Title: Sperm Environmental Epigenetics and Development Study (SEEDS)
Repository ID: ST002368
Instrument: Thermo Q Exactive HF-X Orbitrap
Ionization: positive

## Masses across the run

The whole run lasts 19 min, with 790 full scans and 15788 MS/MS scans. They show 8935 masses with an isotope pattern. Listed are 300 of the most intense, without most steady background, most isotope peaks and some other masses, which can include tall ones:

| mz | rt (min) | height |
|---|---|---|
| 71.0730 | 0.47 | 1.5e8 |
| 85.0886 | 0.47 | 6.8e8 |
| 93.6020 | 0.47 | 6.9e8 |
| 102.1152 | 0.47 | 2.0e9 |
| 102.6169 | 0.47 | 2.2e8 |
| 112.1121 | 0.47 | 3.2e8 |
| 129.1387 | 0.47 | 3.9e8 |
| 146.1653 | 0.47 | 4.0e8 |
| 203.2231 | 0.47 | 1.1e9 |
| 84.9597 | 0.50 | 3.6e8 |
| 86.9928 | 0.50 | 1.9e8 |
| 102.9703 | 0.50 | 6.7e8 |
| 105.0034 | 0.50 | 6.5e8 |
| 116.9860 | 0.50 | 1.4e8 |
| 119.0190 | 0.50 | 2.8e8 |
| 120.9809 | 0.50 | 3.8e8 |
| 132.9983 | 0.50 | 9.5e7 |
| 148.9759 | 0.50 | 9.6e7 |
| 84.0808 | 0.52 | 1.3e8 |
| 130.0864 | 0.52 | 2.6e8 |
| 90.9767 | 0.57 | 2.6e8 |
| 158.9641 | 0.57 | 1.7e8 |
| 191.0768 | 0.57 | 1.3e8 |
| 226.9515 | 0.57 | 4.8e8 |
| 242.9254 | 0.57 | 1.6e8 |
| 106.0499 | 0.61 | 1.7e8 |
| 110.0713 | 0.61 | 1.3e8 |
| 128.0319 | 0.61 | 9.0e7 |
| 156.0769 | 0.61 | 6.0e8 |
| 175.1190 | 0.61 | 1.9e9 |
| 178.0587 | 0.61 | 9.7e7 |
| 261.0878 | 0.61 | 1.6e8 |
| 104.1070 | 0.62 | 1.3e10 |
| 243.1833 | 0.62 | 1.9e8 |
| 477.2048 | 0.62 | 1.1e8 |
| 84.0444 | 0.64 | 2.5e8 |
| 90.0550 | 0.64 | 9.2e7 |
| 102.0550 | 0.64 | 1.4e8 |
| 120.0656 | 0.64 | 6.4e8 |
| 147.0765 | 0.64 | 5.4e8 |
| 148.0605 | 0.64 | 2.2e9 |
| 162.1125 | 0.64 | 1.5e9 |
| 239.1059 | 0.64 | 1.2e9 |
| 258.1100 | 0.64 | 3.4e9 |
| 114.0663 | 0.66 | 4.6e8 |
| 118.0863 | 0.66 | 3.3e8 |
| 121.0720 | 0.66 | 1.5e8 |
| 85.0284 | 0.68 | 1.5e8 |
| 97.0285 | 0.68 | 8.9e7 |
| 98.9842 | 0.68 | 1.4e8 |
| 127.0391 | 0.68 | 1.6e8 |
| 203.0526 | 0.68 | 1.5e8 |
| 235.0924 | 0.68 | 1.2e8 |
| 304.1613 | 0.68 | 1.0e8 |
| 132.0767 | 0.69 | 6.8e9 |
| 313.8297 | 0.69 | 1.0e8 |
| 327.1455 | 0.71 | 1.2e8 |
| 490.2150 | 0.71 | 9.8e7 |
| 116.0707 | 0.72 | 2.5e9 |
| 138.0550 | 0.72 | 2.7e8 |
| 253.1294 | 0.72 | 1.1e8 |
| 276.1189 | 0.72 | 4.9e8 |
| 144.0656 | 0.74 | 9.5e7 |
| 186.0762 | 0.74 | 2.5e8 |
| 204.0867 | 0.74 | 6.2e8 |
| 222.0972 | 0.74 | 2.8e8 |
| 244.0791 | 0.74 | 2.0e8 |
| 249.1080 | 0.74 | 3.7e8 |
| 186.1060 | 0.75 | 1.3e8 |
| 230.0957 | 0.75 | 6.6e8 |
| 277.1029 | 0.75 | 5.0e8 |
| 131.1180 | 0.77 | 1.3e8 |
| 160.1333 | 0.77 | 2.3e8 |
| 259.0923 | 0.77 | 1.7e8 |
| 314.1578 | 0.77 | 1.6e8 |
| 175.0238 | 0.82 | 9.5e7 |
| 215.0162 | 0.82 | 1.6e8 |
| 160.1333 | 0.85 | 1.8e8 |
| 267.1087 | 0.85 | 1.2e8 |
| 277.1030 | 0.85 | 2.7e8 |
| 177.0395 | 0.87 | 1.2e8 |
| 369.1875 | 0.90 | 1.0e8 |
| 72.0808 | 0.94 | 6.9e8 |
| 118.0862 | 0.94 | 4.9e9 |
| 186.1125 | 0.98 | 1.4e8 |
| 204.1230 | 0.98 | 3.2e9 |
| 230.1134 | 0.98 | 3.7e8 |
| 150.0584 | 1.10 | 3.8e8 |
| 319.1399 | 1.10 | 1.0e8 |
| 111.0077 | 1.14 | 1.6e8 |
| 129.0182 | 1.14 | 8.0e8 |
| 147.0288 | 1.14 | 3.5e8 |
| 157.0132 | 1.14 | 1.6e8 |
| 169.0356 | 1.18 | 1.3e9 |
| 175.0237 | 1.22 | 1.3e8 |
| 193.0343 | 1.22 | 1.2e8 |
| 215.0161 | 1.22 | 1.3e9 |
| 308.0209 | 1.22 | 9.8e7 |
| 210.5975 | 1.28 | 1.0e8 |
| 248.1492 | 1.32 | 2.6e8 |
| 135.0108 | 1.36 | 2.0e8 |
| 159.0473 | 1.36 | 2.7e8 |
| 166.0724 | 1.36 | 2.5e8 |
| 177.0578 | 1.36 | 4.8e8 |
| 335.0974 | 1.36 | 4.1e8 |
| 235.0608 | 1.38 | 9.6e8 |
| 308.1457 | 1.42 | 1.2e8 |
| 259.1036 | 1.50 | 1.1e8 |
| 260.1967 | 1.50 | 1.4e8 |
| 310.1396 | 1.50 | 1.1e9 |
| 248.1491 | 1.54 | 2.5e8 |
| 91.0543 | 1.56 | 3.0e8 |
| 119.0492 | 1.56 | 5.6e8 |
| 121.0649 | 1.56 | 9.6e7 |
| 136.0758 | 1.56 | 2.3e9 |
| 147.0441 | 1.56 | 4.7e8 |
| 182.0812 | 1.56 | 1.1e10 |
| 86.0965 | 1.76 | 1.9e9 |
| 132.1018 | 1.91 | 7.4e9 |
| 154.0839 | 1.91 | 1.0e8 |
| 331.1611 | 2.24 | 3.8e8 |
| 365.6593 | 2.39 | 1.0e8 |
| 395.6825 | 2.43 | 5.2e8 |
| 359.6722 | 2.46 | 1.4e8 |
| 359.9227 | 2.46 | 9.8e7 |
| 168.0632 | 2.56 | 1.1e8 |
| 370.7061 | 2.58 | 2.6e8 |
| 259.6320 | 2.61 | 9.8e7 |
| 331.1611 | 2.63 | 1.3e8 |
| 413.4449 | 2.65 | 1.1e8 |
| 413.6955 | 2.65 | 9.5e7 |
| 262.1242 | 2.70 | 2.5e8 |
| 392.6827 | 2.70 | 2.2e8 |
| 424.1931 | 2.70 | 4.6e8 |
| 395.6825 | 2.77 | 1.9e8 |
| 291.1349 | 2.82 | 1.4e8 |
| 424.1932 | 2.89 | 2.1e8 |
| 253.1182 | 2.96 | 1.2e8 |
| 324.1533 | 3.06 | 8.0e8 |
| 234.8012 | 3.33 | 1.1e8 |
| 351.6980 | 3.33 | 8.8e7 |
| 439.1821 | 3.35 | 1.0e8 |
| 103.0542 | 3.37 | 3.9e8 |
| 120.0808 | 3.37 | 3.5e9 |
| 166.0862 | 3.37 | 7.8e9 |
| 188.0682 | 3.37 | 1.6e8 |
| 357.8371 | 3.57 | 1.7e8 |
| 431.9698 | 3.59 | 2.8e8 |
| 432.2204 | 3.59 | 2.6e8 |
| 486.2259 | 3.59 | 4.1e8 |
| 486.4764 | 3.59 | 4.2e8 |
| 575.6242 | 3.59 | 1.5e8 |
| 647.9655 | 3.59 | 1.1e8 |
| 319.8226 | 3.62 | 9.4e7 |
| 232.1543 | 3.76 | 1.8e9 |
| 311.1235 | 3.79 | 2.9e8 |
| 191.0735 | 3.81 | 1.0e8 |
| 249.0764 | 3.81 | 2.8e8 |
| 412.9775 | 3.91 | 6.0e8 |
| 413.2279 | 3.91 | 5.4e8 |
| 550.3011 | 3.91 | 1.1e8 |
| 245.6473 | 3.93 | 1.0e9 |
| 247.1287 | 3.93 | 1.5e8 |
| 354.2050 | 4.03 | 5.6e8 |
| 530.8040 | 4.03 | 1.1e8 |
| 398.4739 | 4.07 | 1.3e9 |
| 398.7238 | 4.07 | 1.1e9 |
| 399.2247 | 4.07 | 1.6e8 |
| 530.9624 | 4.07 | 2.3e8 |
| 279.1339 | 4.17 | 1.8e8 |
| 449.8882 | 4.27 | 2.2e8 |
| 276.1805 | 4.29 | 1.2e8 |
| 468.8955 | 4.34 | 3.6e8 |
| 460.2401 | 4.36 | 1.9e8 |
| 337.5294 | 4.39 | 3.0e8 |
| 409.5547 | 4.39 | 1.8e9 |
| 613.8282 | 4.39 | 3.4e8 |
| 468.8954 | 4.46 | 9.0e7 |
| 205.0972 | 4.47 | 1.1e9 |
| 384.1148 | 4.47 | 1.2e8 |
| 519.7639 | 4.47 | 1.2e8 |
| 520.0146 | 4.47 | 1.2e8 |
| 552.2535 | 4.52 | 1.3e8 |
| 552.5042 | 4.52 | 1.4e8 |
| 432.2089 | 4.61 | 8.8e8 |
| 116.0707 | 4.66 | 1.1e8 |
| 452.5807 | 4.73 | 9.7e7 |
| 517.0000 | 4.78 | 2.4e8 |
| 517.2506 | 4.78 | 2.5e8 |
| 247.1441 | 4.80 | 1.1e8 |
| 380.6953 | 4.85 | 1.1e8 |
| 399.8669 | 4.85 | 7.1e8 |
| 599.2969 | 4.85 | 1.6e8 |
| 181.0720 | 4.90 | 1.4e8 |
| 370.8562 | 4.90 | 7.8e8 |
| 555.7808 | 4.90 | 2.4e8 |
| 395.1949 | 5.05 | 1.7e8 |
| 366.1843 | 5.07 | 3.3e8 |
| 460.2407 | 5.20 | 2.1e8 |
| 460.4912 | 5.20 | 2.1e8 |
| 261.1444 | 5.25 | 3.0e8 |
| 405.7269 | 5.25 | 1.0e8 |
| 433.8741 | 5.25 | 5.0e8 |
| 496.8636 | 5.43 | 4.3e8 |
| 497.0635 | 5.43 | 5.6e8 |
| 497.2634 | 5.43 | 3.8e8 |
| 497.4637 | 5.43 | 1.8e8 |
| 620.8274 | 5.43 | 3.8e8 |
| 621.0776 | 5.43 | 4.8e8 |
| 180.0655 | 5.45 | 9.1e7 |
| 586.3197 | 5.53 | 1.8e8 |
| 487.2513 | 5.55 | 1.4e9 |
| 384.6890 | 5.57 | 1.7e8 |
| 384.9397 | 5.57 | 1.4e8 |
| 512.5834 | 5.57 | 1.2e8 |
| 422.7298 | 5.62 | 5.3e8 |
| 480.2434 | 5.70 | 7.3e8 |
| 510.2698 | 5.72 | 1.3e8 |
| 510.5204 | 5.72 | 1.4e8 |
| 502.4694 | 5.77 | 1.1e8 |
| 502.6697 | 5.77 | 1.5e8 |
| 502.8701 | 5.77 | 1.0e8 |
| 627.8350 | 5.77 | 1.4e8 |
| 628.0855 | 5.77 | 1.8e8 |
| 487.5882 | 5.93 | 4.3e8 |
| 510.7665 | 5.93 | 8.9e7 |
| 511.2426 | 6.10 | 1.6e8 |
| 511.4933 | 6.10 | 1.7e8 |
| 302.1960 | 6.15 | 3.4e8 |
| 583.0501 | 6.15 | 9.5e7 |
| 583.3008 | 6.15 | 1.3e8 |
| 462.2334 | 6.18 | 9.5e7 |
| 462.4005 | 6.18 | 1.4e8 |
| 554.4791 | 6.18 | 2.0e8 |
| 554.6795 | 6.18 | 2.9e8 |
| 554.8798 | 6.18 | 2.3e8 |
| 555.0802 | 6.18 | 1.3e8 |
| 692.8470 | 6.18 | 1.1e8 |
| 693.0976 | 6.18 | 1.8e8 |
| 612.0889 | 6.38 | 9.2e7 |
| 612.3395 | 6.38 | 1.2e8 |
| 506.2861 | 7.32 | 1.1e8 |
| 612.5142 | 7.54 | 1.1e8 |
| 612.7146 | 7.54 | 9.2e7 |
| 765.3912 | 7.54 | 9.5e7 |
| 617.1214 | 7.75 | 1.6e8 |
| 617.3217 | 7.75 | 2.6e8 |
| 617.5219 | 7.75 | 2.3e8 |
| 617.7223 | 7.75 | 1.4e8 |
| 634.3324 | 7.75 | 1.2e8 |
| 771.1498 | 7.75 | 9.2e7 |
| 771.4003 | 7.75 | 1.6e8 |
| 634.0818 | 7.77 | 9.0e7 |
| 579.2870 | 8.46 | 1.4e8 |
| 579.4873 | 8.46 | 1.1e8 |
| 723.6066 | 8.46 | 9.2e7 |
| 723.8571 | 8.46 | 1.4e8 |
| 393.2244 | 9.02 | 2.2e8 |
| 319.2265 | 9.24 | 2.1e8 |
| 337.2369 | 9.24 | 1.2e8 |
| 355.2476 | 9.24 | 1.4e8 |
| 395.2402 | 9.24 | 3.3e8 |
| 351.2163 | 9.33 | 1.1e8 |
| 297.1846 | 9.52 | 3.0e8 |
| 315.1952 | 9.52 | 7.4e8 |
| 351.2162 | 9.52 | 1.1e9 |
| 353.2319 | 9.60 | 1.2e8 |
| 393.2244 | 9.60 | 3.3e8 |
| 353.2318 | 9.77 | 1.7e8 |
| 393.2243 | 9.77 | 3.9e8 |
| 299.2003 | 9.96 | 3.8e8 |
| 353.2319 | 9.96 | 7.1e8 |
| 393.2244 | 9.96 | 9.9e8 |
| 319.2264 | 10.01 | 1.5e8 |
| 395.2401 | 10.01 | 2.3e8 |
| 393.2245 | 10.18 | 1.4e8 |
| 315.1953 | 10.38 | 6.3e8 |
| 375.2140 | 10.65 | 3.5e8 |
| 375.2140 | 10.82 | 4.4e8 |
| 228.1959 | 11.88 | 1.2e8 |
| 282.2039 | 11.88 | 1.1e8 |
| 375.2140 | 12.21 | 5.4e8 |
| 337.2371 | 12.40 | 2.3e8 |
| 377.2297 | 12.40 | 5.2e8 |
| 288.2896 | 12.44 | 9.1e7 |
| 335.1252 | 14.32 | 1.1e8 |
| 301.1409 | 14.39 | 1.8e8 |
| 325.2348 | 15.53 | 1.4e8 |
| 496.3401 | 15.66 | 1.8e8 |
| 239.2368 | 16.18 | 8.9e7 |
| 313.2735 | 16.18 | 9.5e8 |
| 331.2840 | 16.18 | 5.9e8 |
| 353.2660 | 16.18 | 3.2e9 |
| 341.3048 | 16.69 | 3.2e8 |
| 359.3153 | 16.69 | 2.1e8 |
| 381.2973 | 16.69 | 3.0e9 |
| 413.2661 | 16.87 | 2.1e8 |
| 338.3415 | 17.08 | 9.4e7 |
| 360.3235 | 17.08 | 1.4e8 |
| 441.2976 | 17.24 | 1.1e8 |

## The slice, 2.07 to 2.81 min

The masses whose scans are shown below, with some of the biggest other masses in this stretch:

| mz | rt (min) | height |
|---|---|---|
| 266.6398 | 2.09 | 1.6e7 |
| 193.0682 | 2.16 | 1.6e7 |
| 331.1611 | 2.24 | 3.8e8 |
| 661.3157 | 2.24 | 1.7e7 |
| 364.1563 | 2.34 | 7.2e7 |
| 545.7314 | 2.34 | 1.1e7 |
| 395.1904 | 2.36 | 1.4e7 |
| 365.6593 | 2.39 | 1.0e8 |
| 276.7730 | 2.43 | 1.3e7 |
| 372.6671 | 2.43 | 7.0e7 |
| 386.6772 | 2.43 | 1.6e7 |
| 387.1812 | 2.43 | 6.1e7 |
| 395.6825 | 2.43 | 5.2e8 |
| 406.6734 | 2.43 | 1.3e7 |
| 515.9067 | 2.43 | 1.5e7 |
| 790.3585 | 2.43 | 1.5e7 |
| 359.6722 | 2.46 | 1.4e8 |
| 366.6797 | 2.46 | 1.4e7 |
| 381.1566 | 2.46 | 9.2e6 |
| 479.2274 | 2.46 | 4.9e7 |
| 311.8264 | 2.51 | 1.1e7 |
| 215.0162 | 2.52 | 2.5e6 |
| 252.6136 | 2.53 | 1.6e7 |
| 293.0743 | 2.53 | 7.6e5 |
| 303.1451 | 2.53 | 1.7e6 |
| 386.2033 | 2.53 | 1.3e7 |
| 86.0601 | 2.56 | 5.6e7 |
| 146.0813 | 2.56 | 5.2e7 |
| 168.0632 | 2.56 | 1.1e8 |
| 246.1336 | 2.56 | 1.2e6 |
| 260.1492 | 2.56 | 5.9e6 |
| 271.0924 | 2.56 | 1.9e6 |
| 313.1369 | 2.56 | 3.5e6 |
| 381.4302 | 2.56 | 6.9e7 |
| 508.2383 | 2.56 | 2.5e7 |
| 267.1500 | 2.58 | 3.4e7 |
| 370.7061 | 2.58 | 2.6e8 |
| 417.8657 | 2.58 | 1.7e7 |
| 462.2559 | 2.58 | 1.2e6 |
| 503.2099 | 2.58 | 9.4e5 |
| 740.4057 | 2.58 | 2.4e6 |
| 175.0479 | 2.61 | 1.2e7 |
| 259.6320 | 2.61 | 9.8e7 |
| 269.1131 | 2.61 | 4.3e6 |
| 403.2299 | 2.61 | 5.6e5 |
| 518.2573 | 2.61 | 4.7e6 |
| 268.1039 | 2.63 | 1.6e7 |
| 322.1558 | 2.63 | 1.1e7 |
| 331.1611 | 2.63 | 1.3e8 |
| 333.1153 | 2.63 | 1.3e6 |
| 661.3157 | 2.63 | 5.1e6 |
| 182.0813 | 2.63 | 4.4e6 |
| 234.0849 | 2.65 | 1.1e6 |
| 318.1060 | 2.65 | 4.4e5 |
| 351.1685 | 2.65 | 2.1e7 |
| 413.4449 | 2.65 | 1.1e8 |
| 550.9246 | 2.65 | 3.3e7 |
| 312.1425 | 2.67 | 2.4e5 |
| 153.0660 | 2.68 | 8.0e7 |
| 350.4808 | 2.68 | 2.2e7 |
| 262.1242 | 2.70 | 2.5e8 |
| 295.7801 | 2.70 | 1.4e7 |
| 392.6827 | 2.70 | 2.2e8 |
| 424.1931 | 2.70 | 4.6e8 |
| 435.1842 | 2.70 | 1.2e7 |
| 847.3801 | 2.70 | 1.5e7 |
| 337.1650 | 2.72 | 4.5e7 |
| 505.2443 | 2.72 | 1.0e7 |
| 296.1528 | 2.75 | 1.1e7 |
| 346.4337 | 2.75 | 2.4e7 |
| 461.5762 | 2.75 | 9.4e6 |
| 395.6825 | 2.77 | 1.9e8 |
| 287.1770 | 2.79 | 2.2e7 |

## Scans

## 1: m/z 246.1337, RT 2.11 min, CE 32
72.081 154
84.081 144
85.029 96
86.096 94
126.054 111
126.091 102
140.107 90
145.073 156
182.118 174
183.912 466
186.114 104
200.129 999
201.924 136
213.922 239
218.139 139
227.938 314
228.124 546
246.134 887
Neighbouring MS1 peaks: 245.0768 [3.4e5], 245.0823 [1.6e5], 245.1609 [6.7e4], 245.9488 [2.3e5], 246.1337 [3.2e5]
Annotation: Best ion formula, uncertain: C11H20NO5+. Likely class: Carboxylic acids and derivatives.
Peak formulas, by exact mass: 72.081 = C4H10N+; 84.081 = C5H10N+; 85.029 = C4H5O2+; 86.096 = C5H12N+; 126.054 = C6H8NO2+; 126.091 = C7H12NO+; 140.107 = C8H14NO+; 182.118 = C10H16NO2+ loss of CH2O2 + H2O; 200.129 = C10H18NO3+ loss of CH2O2; 218.139 = C10H20NO4+ loss of CO; 228.124 = C11H18NO4+ loss of H2O; 246.134 = precursor

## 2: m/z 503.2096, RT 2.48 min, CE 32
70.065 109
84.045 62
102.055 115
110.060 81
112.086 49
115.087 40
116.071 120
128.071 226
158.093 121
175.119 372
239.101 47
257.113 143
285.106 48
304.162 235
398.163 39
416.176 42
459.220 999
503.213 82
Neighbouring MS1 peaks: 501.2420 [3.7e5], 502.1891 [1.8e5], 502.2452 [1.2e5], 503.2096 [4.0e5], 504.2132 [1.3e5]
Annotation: Best ion formula, uncertain: C19H31N6O10+.
Peak formulas, by exact mass: 70.065 = C4H8N+; 84.045 = C4H6NO+; 102.055 = C4H8NO2+; 110.060 = C6H8NO+; 112.086 = C5H10N3+; 115.087 = C5H11N2O+; 116.071 = C5H10NO2+; 128.071 = C6H10NO2+; 158.093 = C6H12N3O2+; 175.119 = C6H15N4O2+; 257.113 = C11H17N2O5+; 304.162 = C11H22N5O5+; 459.220 = C18H31N6O8+ loss of CO2; 503.213 = precursor

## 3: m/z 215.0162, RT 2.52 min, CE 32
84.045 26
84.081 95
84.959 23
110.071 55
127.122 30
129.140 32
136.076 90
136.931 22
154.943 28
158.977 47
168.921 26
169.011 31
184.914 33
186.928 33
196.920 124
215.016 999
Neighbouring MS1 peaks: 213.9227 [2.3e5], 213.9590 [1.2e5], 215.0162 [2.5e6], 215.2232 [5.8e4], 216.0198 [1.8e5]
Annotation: Likely inorganic or metal-containing ion. This scan alone may not settle the call.

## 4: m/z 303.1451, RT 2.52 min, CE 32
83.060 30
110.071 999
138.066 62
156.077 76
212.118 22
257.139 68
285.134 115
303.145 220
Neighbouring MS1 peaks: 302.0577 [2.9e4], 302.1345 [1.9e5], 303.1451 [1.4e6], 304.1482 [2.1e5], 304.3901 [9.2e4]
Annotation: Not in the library, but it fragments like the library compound (O=C(Cc1ccccc1)NC(Cc1cnc[nH]1)C(=O)O) offset by +29.0265 = +CH3N. 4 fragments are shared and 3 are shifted. So [M+H]+ of C15H18N4O3. The scaffold is a hypothesis.
Peak formulas, by exact mass: 83.060 = C4H7N2+; 110.071 = C5H8N3+; 156.077 = C6H10N3O2+; 257.139 = C14H17N4O+ loss of CH2O2; 285.134 = C15H17N4O2+ loss of H2O; 303.145 = precursor

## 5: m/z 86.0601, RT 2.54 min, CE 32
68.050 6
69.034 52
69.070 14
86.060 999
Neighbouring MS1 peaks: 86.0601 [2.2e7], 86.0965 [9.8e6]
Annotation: Likely formula C4H7NO ([M+H]+, ion C4H8NO+).
Ranked candidates: 2-Pyrrolidinone, OC1=NCCC1 as [M+H]+ (27%); gamma-Aminobutyric acid, NCCCC(=O)O as [M+H-H2O]+ (3%); other (70%)
Peak formulas, by exact mass: 68.050 = C4H6N+ loss of H2O; 69.034 = C4H5O+ loss of NH3; 86.060 = precursor

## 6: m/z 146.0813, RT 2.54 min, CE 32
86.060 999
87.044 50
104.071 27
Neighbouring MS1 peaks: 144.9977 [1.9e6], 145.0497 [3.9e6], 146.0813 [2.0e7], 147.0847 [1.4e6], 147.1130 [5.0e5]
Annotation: [M+H]+ of C6H11NO3, probably 4-acetamidobutanoate, CC(=O)NCCCC(=O)O.
Ranked candidates for C6H11NO3 [M+H]+: 4-acetamidobutanoate, CC(=O)NCCCC(=O)O (76%); other (24%)
Peak formulas, by exact mass: 86.060 = C4H8NO+ (piece *CCNC(C)=O); 87.044 = C4H7O2+ (piece *CCCC(=O)O)

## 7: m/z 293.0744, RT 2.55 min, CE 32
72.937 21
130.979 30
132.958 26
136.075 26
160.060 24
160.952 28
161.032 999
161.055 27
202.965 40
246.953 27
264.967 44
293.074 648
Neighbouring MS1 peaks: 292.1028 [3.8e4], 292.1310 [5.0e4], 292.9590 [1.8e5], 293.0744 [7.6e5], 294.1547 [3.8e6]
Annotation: Likely formula C11H14N2O6 ([M+Na]+, ion C11H14N2NaO6+).
Peak formulas, by exact mass: 161.032 = C6H6N2NaO2+; 293.074 = precursor

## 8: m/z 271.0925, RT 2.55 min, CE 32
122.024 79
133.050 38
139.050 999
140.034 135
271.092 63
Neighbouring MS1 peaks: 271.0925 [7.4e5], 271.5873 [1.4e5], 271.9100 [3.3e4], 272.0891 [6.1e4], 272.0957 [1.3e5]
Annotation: Elutes with scan 7, and the two masses fit one molecule, C11H14N2O6, as [M+Na]+ there and [M+H]+ here. That would make the ion C11H15N2O6+.
Ranked candidates for C11H14N2O6 [M+H]+: 1 Beta-ribofuranosylpyridin-4-one 3-carboxamide, NC(=O)c1cn(C2OC(CO)C(O)C2O)ccc1=O (7%); NC(=O)c1cccn(C2OC(CO)C(O)C2O)c1=O (6%); other (87%)
Peak formulas, by exact mass: 122.024 = C6H4NO2+; 139.050 = C6H7N2O2+; 140.034 = C6H6NO3+; 271.092 = precursor

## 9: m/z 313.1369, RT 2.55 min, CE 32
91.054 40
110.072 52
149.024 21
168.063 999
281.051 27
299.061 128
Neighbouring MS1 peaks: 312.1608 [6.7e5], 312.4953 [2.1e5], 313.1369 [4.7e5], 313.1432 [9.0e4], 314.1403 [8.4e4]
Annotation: Comes out with scan 6, and the two masses fit one molecule, C6H11NO3, as [M+H]+ there and [2M+Na]+ here. So this ion is probably C12H22N2NaO6+.
Peak formulas, by exact mass: 168.063 = C6H11NNaO3+

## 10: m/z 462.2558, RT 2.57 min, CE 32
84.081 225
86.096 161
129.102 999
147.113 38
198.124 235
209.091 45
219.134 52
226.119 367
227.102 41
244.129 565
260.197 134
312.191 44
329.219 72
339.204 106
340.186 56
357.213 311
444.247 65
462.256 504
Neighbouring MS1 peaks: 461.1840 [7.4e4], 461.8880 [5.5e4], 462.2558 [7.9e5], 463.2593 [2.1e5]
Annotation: Likely formula C19H35N5O8 ([M+H]+, ion C19H36N5O8+). Likely class: Polypeptides.
Ranked candidates for C19H35N5O8 [M+H]+: CCC(C)C(NC(=O)C(CCCCN)NC(=O)C(N)CC(=O)O)C(=O)NC(CO)C(=O)O (in silico) (15%); CC(C)CC(NC(=O)C(CCCCN)NC(=O)C(N)CC(=O)O)C(=O)NC(CO)C(=O)O (in silico) (3%); other (82%)
Peak formulas, by exact mass: 84.081 = C5H10N+; 86.096 = C5H12N+; 129.102 = C6H13N2O+; 198.124 = C9H16N3O2+; 219.134 = C9H19N2O4+; 226.119 = C10H16N3O3+; 244.129 = C10H18N3O4+; 260.197 = C12H26N3O3+; 329.219 = C15H29N4O4+; 340.186 = C16H26N3O5+; 357.213 = C16H29N4O5+; 444.247 = C19H34N5O7+ loss of H2O; 462.256 = precursor

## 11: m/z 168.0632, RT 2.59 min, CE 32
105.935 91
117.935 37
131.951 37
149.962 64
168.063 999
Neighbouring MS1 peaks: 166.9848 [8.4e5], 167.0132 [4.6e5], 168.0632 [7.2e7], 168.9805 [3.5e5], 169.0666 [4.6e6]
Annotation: Elutes with scan 6, and the two masses fit one molecule, C6H11NO3, as [M+H]+ there and [M+Na]+ here. From this scan alone: Likely inorganic or metal-containing ion. This scan alone may not settle the call.

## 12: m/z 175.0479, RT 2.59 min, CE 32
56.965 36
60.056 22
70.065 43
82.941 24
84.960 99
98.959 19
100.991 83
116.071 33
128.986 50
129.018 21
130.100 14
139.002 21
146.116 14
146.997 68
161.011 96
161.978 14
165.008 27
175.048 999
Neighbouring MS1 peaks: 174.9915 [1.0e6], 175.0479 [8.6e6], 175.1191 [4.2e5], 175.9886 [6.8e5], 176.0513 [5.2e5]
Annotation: Composition C7H8N2NaO2+; not identified further. Another ion of the same compound would help confirm this.

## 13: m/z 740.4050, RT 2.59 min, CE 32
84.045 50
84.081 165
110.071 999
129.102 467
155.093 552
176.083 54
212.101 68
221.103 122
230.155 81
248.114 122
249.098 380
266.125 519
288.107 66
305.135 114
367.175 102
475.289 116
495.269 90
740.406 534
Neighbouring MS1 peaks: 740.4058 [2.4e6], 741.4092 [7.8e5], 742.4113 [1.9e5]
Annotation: Likely formula C31H53N11O10 ([M+H]+, ion C31H54N11O10+). Likely class: Polypeptides.
Peak formulas, by exact mass: 84.045 = C4H6NO+; 84.081 = C5H10N+; 110.071 = C5H8N3+; 129.102 = C6H13N2O+; 155.093 = C6H11N4O+; 176.083 = C9H10N3O+; 221.103 = C10H13N4O2+; 230.155 = C15H20NO+; 249.098 = C11H13N4O3+; 266.125 = C11H16N5O3+; 740.406 = precursor

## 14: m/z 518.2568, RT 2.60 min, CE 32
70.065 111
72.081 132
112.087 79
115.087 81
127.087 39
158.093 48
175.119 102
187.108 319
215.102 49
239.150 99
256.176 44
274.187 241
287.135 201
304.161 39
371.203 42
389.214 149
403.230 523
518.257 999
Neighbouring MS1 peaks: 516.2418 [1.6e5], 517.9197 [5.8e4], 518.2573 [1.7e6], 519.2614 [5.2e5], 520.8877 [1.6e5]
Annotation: Likely formula C20H35N7O9 ([M+H]+, ion C20H36N7O9+). Likely class: Polypeptides.
Ranked candidates for C20H35N7O9 [M+H]+: CC(C)C(NC(=O)C(N)CC(=O)O)C(=O)NC(CCCNC(=N)N)C(=O)NC(CCC(=O)O)C(=O)O (in silico) (15%); other (85%)
Peak formulas, by exact mass: 70.065 = C4H8N+; 72.081 = C4H10N+; 112.087 = C5H10N3+; 115.087 = C5H11N2O+; 127.087 = C6H11N2O+; 158.093 = C6H12N3O2+; 175.119 = C6H15N4O2+; 187.108 = C8H15N2O3+; 239.150 = C11H19N4O2+; 274.187 = C11H24N5O3+; 304.161 = C11H22N5O5+; 389.214 = C15H29N6O6+; 403.230 = C16H31N6O6+; 518.257 = precursor

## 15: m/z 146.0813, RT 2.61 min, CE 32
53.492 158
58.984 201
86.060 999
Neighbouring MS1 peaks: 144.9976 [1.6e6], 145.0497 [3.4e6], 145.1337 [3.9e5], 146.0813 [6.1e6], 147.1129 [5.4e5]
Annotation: Tentatively 4-acetamidobutanoate, CC(=O)NCCCC(=O)O (C6H11NO3, [M+H]+). This scan alone may not settle the call.
Ranked candidates for C6H11NO3 [M+H]+: 4-acetamidobutanoate, CC(=O)NCCCC(=O)O (57%); other (43%)
Peak formulas, by exact mass: 86.060 = C4H8NO+ loss of C2H4O2

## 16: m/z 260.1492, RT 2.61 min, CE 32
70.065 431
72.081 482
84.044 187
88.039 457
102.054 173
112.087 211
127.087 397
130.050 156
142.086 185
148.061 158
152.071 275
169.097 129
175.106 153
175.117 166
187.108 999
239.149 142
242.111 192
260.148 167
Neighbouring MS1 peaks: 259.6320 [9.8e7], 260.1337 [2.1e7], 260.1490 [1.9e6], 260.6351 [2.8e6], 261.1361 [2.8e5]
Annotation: Composition C12H22NO5+; not identified further. This scan alone may not settle the call. The spectrum may be mixed.

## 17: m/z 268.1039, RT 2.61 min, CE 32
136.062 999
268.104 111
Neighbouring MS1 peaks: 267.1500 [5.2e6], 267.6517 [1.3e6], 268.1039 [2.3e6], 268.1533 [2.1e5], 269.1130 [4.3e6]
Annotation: Best ion formula, uncertain: C10H14N5O4+. This scan alone may not settle the call.
Ranked candidates for C10H13N5O4 [M+H]+: 2-(hydroxymethyl)-5-(2-imino-1H-purin-9-yl)oxolane-3,4-diol, N=c1nc2c(c[nH]1)ncn2C1OC(CO)C(O)C1O (10%); Adenosine, Nc1ncnc2c1ncn2C1OC(CO)C(O)C1O (5%); 2-(6-aminopurin-9-yl)-5-methoxyoxolane-3,4-diol, COC1OC(n2cnc3c(N)ncnc32)C(O)C1O (4%); other (81%)
Peak formulas, by exact mass: 136.062 = C5H6N5+; 268.104 = precursor

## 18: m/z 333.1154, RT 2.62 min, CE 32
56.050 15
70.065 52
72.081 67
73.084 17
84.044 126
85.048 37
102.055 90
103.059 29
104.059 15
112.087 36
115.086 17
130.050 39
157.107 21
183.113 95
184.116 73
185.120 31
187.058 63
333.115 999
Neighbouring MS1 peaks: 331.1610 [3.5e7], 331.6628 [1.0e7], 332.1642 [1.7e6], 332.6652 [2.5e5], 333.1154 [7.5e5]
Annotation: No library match. Ranked ion formulas (unconfirmed): C10H17N6O7+ 0.30. Losses from the precursor: C6H10O4 to 187.058. Small ions: 130.050 C5H8NO3+, 115.086 C5H11N2O+, 112.087 C5H10N3+, 102.055 C4H8NO2+, 84.044 C4H6NO+, 72.081 C4H10N+, 70.065 C4H8N+, 56.050 C3H6N+. Often a marker: 84.044 (glutamate or glutamine fragment), 70.065 (proline immonium); isomers are possible.

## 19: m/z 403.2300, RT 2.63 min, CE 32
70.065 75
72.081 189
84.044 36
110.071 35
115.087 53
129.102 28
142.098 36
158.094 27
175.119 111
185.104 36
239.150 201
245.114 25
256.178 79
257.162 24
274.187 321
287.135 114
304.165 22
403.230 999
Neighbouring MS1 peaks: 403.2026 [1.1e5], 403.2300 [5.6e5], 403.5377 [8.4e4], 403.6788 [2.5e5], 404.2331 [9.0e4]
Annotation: Comes out with scan 14, which has this ion among its fragments, so it may be a piece broken off in the ion source. Going by this scan only: [M+H]+ of C16H30N6O6; a weak lead is Val-Arg-Glu, CC(C)C(N)C(=O)NC(CCCN=C(N)N)C(=O)NC(CCC(=O)O)C(=O)O or something close to it. Likely class: Polypeptides.
Ranked candidates for C16H30N6O6 [M+H]+: Val-Arg-Glu, CC(C)C(N)C(=O)NC(CCCN=C(N)N)C(=O)NC(CCC(=O)O)C(=O)O (22%); other (78%)
Peak formulas, by exact mass: 70.065 = C4H8N+; 72.081 = C4H10N+; 84.044 = C4H6NO+; 110.071 = C5H8N3+; 115.087 = C5H11N2O+; 129.102 = C6H13N2O+; 142.098 = C6H12N3O+; 175.119 = C6H15N4O2+; 185.104 = C7H13N4O2+; 239.150 = C11H19N4O2+; 245.114 = C10H17N2O5+; 257.162 = C11H21N4O3+; 274.187 = C11H24N5O3+; 287.135 = C11H19N4O5+; 403.230 = precursor

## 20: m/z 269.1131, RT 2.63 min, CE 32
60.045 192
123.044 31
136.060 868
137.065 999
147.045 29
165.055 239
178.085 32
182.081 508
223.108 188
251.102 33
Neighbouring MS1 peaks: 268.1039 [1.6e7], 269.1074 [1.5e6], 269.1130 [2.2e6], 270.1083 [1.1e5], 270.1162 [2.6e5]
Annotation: Composition C12H17N2O5+; not identified further. Likely class: Carboxylic acids and derivatives.
Peak formulas, by exact mass: 60.045 = C2H6NO+; 136.060 = C4H10NO4+; 165.055 = C9H9O3+; 182.081 = C9H12NO3+ loss of C3H5NO2; 223.108 = C11H15N2O3+ loss of CH2O2

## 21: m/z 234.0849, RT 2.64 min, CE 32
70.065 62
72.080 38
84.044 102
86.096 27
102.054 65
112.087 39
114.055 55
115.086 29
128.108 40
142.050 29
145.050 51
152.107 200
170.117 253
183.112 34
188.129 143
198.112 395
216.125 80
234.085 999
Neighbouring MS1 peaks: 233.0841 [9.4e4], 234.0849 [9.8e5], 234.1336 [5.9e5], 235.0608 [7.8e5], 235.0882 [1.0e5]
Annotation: Composition C9H13N3NaO3+; not identified further. Another ion of the same compound would help confirm this.

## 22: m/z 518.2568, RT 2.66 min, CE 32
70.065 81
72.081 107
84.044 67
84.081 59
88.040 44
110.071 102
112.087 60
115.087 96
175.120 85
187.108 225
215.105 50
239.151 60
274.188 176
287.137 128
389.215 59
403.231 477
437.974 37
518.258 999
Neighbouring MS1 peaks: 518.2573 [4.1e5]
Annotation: Likely formula C20H35N7O9 ([M+H]+, ion C20H36N7O9+). Likely class: Polypeptides.
Ranked candidates for C20H35N7O9 [M+H]+: CC(C)C(NC(=O)C(N)CC(=O)O)C(=O)NC(CCCNC(=N)N)C(=O)NC(CCC(=O)O)C(=O)O (in silico) (15%); other (85%)
Peak formulas, by exact mass: 70.065 = C4H8N+; 72.081 = C4H10N+; 84.044 = C4H6NO+; 84.081 = C5H10N+; 88.040 = C3H6NO2+; 110.071 = C5H8N3+; 112.087 = C5H10N3+; 115.087 = C5H11N2O+; 175.120 = C6H15N4O2+; 187.108 = C8H15N2O3+; 215.105 = C10H11N6+; 239.151 = C11H19N4O2+; 274.188 = C11H24N5O3+; 287.137 = C13H21NO6+•; 389.215 = C15H29N6O6+; 403.231 = C16H31N6O6+; 518.258 = precursor

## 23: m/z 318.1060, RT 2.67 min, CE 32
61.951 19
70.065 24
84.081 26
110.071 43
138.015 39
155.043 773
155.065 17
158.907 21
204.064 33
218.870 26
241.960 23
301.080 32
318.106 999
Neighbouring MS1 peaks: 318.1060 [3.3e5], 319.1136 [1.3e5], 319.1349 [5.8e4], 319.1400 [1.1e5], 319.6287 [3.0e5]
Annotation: Likely formula C13H17N3O5 ([M+Na]+, ion C13H17N3NaO5+). Likely class: Carboxylic acids and derivatives.
Ranked candidates for C13H17N3O5 [M+Na]+: Asparaginyl-Tyrosine, NC(=O)CC(N)C(=O)NC(Cc1ccc(O)cc1)C(=O)O (6%); Tyrosyl-Asparagine, NC(=O)CC(NC(=O)C(N)Cc1ccc(O)cc1)C(=O)O (5%); other (89%)
Peak formulas, by exact mass: 110.071 = C5H8N3+; 155.043 = C4H8N2NaO3+; 204.064 = C9H11NNaO3+; 301.080 = C13H14N2NaO5+ loss of NH3; 318.106 = precursor

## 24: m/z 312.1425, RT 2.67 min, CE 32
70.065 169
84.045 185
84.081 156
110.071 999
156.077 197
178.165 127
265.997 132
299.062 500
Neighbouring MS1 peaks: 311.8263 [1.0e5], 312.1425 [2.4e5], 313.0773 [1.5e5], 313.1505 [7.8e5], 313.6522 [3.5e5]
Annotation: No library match. No confident formula. Small ions: 110.071 C5H8N3+, 84.081 C5H10N+, 84.045 C4H6NO+, 70.065 C4H8N+. Often a marker: 110.071 (histidine immonium), 84.081 (lysine or pipecolate immonium), 84.045 (glutamate or glutamine fragment); isomers are possible.

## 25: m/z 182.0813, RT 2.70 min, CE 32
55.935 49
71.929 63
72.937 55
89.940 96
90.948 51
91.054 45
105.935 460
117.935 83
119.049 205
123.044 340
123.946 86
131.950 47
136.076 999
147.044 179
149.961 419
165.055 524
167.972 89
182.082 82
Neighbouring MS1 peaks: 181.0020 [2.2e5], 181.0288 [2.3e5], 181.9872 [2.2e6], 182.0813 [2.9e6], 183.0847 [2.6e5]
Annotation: Best structure, with high confidence: Tyrosine, NC(Cc1ccc(O)cc1)C(=O)O (C9H11NO3, [M+H]+). Likely class: Carboxylic acids and derivatives.
Ranked candidates for C9H11NO3 [M+H]+: Tyrosine, NC(Cc1ccc(O)cc1)C(=O)O (100%); other (0%)
Peak formulas, by exact mass: 91.054 = C7H7+ benzyl/tropylium; 119.049 = C8H7O+ loss of CH5NO2; 123.044 = C7H7O2+ loss of C2H5NO; 136.076 = C8H10NO+ tyrosine immonium; 147.044 = C9H7O2+ loss of H2O + NH3; 165.055 = C9H9O3+ loss of NH3; 182.082 = precursor

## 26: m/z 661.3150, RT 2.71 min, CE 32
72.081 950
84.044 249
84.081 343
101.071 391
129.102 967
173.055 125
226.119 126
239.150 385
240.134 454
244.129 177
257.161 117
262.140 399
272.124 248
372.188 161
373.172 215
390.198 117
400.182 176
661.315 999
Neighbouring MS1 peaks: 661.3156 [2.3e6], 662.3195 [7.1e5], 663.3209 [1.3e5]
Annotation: Likely formula C26H44N8O12 ([M+H]+, ion C26H45N8O12+). Likely class: Carboxylic acids and derivatives.
Ranked candidates for C26H44N8O12 [M+H]+: CC(C)C(NC(=O)CNC(=O)C(N)CC(=O)O)C(=O)NC(CCC(N)=O)C(=O)NC(CCCCN)C(=O)NC(CC(=O)O)C(=O)O (in silico) (11%); other (89%)
Peak formulas, by exact mass: 72.081 = C4H10N+; 84.044 = C4H6NO+; 84.081 = C5H10N+; 101.071 = C4H9N2O+; 129.102 = C6H13N2O+; 173.055 = C6H9N2O4+; 226.119 = C10H16N3O3+; 239.150 = C11H19N4O2+; 240.134 = C11H18N3O3+; 244.129 = C10H18N3O4+; 257.161 = C11H21N4O3+; 262.140 = C10H20N3O5+; 272.124 = C11H18N3O5+; 661.315 = precursor

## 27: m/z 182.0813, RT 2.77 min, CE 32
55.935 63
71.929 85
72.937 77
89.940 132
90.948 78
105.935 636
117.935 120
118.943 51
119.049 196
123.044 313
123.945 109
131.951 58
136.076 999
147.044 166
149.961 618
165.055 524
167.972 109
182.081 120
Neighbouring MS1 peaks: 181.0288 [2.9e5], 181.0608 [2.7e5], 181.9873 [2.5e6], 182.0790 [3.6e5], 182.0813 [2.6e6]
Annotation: Best structure, with high confidence: Tyrosine, NC(Cc1ccc(O)cc1)C(=O)O (C9H11NO3, [M+H]+). Likely class: Carboxylic acids and derivatives.
Ranked candidates for C9H11NO3 [M+H]+: Tyrosine, NC(Cc1ccc(O)cc1)C(=O)O (99%); other (1%)
Peak formulas, by exact mass: 119.049 = C8H7O+ loss of CH5NO2; 123.044 = C7H7O2+ loss of C2H5NO; 136.076 = C8H10NO+ tyrosine immonium; 147.044 = C9H7O2+ loss of H2O + NH3; 165.055 = C9H9O3+ loss of NH3; 182.081 = precursor

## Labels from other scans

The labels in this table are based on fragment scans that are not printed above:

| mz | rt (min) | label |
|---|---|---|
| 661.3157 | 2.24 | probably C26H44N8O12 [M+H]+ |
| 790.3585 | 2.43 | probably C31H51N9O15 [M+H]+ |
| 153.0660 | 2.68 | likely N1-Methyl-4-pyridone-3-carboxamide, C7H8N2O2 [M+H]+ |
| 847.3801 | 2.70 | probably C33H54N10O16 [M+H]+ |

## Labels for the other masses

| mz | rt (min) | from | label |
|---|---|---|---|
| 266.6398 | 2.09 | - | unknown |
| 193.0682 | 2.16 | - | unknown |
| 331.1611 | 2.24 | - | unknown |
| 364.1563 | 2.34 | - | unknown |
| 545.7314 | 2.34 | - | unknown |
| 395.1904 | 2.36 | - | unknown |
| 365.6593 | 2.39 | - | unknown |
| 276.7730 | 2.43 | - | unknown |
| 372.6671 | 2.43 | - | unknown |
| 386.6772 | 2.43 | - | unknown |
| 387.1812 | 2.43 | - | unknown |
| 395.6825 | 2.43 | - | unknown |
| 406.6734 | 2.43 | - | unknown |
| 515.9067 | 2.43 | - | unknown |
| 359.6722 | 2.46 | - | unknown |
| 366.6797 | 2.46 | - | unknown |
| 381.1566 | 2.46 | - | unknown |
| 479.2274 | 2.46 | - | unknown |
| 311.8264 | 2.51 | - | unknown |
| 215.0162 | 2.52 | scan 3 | probably an inorganic or metal-containing ion |
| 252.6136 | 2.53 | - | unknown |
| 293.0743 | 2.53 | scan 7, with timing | probably [M+Na]+ of the molecule that gives 271.0924 (C11H14N2O6) |
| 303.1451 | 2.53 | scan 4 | probably C15H18N4O3 [M+H]+ |
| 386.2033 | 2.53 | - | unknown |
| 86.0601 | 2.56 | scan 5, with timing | C4H8NO+, probably an in-source fragment of the molecule that gives 146.0813 (likely 4-acetamidobutanoate) |
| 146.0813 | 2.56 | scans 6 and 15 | likely 4-acetamidobutanoate, C6H11NO3 [M+H]+ |
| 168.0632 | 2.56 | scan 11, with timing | probably [M+Na]+ of the molecule that gives 146.0813 (likely 4-acetamidobutanoate) |
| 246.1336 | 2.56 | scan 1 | tentatively C11H20NO5+ |
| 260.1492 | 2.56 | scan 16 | probably C12H22NO5+ (the spectrum may be mixed) |
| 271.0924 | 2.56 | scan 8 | probably C11H14N2O6 [M+H]+ |
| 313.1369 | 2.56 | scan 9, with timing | probably [2M+Na]+ of the molecule that gives 146.0813 (likely 4-acetamidobutanoate) |
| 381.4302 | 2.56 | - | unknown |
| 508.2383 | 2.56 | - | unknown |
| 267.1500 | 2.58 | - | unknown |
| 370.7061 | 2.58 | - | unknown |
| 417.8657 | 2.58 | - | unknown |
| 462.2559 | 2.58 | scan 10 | probably C19H35N5O8 [M+H]+ |
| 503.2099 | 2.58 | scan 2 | tentatively C19H31N6O10+ |
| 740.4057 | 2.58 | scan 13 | probably C31H53N11O10 [M+H]+ |
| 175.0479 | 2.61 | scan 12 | probably C7H8N2NaO2+ |
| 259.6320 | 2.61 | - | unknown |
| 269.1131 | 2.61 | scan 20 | C12H17N2O5+ |
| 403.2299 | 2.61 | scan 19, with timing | tentatively Val-Arg-Glu or an isomer, C16H30N6O6 [M+H]+, though it may just be an in-source fragment of the molecule that gives 518.2573 (C20H35N7O9) |
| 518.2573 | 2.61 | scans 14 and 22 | probably C20H35N7O9 [M+H]+ |
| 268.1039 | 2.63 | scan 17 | tentatively C10H14N5O4+ |
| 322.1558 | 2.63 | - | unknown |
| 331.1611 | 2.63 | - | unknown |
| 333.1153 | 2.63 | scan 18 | unknown |
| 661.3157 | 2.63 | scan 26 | probably C26H44N8O12 [M+H]+ |
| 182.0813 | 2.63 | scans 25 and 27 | Tyrosine, C9H11NO3 [M+H]+ |
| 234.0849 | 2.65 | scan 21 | probably C9H13N3NaO3+ |
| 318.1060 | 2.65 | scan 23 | probably C13H17N3O5 [M+Na]+ |
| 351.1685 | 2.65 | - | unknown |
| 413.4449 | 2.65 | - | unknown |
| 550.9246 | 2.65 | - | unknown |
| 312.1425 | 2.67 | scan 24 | unknown |
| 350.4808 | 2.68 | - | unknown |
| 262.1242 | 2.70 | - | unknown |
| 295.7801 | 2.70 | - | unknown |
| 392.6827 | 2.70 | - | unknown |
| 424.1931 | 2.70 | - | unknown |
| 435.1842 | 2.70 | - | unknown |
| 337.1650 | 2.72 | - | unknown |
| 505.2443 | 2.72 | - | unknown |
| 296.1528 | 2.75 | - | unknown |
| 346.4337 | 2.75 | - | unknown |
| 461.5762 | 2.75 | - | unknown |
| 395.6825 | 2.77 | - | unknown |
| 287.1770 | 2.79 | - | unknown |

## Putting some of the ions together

- At 2.56 min, 4 masses probably come from one molecule, likely 4-acetamidobutanoate (C6H11NO3): 146.0813 [M+H]+, 168.0632 [M+Na]+, 313.1369 [2M+Na]+ and 86.0601 fragment.
- At 2.56 min, 2 masses probably come from one molecule, C11H14N2O6: 271.0924 [M+H]+ and 293.0743 [M+Na]+.